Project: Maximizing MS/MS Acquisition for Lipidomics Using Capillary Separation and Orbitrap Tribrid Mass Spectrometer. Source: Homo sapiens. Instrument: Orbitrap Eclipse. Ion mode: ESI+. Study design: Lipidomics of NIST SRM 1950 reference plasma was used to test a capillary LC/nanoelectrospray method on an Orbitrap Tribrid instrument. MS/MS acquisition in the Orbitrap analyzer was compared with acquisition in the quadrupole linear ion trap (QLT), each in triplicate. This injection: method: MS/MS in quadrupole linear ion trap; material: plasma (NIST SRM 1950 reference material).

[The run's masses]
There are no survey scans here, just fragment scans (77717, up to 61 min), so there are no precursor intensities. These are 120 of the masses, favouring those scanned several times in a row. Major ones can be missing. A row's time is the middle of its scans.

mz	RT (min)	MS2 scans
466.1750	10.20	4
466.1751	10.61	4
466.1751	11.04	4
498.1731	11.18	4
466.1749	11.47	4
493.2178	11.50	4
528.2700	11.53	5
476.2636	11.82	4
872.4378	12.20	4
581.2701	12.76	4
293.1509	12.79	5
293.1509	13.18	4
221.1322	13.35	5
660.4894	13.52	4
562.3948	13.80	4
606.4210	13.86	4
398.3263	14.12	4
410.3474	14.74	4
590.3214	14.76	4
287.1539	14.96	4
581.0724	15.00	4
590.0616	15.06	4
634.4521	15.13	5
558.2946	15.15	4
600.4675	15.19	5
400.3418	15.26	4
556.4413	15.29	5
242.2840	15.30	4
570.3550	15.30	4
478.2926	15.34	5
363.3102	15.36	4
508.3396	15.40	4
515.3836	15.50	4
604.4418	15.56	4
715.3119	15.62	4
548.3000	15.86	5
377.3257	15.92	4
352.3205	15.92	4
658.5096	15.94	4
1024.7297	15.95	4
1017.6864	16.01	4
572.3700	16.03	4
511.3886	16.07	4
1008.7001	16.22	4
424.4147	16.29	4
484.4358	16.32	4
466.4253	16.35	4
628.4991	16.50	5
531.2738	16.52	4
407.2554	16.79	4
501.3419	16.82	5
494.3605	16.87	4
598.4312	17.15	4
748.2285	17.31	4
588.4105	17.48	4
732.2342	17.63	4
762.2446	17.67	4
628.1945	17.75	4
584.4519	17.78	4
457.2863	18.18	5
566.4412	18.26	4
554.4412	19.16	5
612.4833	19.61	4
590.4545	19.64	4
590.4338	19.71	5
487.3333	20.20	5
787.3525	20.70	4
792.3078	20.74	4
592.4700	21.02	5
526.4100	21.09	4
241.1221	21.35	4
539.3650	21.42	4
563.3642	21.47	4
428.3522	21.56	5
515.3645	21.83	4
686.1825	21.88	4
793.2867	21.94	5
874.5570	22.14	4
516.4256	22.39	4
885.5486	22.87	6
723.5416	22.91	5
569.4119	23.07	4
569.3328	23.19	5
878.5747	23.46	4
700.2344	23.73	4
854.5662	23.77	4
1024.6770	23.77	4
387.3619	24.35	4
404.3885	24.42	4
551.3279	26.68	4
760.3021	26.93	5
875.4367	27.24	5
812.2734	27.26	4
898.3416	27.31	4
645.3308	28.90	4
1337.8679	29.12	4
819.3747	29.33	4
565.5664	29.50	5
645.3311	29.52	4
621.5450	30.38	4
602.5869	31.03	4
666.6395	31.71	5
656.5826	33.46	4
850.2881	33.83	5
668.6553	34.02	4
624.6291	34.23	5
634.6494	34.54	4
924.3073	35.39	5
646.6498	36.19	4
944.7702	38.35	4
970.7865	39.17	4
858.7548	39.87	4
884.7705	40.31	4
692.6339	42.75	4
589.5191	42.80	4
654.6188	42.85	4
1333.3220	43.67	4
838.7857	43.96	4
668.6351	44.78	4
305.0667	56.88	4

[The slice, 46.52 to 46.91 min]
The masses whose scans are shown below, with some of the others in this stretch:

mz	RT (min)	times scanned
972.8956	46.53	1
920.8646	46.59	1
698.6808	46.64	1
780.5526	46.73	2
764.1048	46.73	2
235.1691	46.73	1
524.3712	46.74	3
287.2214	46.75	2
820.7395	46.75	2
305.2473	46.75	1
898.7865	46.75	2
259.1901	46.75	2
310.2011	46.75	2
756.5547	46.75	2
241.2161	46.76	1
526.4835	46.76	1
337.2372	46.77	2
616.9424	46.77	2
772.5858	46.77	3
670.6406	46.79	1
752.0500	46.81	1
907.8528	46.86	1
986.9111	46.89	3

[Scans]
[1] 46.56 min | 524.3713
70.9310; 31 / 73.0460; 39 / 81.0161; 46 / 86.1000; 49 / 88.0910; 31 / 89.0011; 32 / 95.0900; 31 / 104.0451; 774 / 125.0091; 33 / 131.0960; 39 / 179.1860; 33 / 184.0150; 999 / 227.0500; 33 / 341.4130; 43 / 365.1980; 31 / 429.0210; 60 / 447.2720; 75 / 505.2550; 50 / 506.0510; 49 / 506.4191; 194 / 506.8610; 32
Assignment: Ion formula probably C26H55NO7P+. This scan alone may not settle the call. Confidence 0.83.

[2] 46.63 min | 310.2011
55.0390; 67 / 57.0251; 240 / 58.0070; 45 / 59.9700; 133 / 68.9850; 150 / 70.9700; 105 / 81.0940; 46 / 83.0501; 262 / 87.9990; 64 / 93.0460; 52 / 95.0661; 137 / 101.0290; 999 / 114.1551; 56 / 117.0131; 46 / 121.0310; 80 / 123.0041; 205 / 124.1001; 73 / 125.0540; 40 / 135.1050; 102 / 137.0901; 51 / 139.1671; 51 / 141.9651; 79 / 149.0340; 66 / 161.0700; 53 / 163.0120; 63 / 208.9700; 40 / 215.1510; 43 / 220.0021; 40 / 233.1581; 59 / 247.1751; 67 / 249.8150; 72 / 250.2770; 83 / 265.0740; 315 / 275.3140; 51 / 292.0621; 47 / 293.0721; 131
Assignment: Ion formula probably C17H28NO4+. Some main peaks are unassigned, so the spectrum may be mixed.

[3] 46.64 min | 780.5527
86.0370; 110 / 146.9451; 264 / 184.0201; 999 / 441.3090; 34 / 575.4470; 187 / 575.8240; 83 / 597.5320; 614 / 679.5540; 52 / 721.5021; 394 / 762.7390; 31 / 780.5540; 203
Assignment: Ion formula probably C42H80NNaO8P+. This ion alone may not settle the call.

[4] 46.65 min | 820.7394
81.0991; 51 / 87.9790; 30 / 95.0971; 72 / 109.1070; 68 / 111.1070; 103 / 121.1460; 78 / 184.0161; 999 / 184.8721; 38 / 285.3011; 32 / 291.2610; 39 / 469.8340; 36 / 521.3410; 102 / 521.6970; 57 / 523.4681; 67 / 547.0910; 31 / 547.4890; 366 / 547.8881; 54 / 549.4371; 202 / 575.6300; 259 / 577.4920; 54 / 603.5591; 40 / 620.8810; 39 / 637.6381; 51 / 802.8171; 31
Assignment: Ion formula probably C51H98NO6+.

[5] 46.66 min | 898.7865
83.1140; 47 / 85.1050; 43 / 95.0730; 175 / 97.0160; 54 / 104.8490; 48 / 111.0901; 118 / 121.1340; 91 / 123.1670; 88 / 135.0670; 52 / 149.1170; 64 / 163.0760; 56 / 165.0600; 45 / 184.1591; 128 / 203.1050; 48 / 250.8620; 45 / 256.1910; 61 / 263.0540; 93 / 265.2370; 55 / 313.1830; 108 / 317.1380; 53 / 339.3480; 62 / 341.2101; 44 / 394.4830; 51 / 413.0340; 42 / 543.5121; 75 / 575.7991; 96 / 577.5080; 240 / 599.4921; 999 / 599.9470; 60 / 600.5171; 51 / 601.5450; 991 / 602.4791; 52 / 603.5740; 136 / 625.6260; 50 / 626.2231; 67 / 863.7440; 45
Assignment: Peaks explained: 543.5121 C37H67O2+, 317.1380 C18H21O5+, 263.0540 C13H11O6+, 149.1170 C7H17O3+. The ion is C57H104NO6+.

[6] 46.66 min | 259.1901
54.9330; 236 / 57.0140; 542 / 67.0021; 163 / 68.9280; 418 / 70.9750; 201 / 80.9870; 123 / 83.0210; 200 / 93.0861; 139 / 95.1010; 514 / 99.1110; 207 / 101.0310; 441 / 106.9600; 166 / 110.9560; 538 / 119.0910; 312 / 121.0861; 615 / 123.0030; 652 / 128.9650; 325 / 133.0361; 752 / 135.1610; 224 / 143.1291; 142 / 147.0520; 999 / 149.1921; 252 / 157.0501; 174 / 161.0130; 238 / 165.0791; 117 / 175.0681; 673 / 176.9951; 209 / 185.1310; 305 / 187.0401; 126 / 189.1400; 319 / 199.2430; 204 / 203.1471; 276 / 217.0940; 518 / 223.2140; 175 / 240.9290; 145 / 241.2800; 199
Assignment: No annotation.

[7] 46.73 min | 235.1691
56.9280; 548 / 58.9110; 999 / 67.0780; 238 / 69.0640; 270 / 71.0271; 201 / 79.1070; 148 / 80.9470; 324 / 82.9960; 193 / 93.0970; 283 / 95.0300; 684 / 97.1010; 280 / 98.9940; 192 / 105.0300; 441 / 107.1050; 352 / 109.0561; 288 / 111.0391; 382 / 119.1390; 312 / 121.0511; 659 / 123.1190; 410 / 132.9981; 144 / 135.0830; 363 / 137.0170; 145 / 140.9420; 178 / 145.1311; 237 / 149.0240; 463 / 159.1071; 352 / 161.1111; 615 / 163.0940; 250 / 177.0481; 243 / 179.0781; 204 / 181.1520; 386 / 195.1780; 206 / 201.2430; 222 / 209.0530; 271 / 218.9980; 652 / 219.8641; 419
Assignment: Ion formula probably C15H23O2+. Some main peaks are unassigned, so the spectrum may be mixed.

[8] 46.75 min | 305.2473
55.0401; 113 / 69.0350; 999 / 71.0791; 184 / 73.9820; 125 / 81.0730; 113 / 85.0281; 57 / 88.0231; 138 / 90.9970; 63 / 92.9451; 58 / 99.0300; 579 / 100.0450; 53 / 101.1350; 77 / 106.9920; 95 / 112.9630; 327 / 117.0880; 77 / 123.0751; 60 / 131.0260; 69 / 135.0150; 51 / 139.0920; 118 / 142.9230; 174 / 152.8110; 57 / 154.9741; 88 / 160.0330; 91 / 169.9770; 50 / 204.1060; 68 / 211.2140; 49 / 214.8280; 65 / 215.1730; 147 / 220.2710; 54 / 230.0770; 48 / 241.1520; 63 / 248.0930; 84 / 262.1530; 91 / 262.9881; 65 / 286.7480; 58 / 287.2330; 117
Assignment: Ion formula probably C20H33O2+. Some main peaks are unassigned, so the spectrum may be mixed.

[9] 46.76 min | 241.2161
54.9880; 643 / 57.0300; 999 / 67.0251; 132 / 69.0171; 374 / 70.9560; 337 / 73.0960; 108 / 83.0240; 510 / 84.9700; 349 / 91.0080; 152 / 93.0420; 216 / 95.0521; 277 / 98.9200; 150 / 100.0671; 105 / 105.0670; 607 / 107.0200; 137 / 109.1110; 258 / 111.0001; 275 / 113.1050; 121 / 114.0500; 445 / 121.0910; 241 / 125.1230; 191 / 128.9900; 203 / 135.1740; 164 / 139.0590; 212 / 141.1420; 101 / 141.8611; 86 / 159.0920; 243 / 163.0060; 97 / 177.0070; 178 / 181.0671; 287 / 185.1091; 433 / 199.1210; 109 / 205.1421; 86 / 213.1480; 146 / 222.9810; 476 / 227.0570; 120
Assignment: Unknown.

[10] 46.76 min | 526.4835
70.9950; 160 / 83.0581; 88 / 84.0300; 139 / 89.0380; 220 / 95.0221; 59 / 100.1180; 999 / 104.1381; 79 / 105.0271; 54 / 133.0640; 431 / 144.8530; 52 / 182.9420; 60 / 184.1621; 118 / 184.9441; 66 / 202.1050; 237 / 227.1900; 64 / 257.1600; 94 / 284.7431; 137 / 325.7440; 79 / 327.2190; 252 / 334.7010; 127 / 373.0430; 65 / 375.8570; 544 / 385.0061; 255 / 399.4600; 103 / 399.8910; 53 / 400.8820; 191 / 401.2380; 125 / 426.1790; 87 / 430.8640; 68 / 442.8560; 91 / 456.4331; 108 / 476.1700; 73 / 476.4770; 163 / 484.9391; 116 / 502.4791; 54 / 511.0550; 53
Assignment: Ion formula probably C32H64NO4+. Some main peaks are unassigned, so the spectrum may be mixed.

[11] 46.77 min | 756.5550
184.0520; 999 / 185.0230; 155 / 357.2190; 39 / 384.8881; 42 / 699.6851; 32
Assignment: Formula candidates: C42H79NO8P+, score 0.23.

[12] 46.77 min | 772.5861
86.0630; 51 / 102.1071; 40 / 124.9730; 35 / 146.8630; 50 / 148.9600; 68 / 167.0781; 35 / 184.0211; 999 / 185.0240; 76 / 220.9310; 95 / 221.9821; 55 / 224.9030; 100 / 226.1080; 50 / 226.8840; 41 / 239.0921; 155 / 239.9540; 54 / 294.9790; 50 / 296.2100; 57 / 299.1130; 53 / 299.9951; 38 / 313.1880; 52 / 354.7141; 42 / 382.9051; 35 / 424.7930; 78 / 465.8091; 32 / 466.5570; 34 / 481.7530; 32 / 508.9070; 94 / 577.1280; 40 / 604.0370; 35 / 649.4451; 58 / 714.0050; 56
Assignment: Ion formula probably C43H83NO8P+.

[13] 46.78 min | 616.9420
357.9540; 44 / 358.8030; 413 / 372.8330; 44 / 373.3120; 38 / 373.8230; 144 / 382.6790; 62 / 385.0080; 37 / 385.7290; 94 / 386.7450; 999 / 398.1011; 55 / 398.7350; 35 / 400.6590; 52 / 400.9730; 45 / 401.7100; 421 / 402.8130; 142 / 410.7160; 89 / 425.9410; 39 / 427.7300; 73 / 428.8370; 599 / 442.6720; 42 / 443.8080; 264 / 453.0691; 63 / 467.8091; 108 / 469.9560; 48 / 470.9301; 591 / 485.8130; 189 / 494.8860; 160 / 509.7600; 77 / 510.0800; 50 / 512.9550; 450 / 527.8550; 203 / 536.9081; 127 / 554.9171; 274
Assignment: Likely inorganic or metal-containing ion. Confidence 0.65.

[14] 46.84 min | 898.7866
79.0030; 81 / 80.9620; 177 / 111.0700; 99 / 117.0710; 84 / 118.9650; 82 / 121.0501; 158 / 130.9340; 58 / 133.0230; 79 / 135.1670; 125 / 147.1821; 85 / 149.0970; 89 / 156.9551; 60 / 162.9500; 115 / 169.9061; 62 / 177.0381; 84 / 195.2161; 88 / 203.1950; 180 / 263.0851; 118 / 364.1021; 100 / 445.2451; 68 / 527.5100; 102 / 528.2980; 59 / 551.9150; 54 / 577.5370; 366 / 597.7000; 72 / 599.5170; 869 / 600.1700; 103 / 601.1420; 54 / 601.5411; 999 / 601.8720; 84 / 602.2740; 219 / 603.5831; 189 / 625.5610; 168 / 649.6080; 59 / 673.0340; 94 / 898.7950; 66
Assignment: Ion formula probably C57H104NO6+.

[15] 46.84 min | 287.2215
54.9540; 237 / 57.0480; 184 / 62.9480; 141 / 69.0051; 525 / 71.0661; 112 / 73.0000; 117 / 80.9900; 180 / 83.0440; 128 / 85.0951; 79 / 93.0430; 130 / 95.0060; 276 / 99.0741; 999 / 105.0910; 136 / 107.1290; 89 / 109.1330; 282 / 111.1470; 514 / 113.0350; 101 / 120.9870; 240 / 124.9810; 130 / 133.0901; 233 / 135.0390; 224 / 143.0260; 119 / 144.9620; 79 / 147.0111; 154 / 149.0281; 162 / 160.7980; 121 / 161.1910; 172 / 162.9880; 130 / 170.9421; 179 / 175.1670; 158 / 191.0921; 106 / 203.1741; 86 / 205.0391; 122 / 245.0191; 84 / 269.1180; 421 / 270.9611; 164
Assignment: Ion formula probably C16H31O4+. Some main peaks are unassigned, so the spectrum may be mixed.

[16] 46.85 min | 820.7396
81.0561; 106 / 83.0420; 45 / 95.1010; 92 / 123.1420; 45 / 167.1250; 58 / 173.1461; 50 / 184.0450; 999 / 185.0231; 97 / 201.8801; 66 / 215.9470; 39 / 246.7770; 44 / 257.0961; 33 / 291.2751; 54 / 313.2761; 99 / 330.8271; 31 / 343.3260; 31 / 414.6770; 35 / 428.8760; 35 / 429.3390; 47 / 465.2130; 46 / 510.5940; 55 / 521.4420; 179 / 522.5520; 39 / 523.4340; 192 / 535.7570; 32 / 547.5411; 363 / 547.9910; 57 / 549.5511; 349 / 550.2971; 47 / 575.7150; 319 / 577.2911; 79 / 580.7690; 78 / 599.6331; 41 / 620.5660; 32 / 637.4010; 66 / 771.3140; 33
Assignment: Ion formula probably C51H98NO6+.

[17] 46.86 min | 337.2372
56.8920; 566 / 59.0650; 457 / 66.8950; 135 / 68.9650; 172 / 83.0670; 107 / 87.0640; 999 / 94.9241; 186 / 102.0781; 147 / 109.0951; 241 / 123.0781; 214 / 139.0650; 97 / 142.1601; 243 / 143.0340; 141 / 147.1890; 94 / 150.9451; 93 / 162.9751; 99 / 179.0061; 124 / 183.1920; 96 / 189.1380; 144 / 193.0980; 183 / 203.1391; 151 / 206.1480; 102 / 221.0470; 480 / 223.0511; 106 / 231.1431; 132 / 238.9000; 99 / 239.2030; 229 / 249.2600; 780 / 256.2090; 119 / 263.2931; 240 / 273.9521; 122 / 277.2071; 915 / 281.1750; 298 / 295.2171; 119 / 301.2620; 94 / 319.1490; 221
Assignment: Ion formula probably C20H33O4+. Some main peaks are unassigned, so the spectrum may be mixed.

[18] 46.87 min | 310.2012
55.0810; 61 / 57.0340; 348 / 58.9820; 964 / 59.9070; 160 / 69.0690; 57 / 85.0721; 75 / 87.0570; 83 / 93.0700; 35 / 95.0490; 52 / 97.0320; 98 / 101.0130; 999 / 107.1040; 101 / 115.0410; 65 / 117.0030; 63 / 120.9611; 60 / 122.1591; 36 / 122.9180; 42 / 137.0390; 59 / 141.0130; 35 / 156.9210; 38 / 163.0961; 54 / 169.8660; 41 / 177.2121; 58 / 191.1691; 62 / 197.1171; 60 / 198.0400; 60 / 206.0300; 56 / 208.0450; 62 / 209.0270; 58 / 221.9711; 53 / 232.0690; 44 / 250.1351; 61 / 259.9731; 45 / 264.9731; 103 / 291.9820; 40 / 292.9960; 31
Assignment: Ion formula probably C17H28NO4+. Some main peaks are unassigned, so the spectrum may be mixed.

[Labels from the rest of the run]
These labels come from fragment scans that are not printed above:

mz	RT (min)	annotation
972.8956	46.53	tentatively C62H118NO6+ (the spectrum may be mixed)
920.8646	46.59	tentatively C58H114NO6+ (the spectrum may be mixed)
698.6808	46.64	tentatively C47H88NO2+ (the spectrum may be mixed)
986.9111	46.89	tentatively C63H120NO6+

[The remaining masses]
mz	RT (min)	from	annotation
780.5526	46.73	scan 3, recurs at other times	tentatively C42H80NNaO8P+ (perhaps background, or a peak's tail)
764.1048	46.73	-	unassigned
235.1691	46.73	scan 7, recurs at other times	tentatively C15H23O2+ (the spectrum may be mixed) (perhaps background, or a peak's tail)
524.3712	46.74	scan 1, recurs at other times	tentatively C26H55NO7P+ (perhaps background, or a peak's tail)
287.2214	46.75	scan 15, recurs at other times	tentatively C16H31O4+ (the spectrum may be mixed) (perhaps background, or a peak's tail)
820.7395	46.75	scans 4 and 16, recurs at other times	tentatively C51H98NO6+ (perhaps background, or a peak's tail)
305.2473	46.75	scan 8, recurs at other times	tentatively C20H33O2+ (the spectrum may be mixed) (perhaps background, or a peak's tail)
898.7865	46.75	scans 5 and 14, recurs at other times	probably C57H104NO6+ (perhaps background, or a peak's tail)
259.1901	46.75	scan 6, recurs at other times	unassigned (perhaps background, or a peak's tail)
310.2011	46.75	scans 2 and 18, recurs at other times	tentatively C17H28NO4+ (the spectrum may be mixed) (perhaps background, or a peak's tail)
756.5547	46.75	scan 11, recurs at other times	unassigned (perhaps background, or a peak's tail)
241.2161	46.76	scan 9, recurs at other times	unassigned (perhaps background, or a peak's tail)
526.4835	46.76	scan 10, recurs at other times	tentatively C32H64NO4+ (the spectrum may be mixed) (perhaps background, or a peak's tail)
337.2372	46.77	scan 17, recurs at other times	tentatively C20H33O4+ (the spectrum may be mixed) (perhaps background, or a peak's tail)
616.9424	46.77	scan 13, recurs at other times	probably an inorganic or metal-containing ion (perhaps background, or a peak's tail)
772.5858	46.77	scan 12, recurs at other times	tentatively C43H83NO8P+ (perhaps background, or a peak's tail)
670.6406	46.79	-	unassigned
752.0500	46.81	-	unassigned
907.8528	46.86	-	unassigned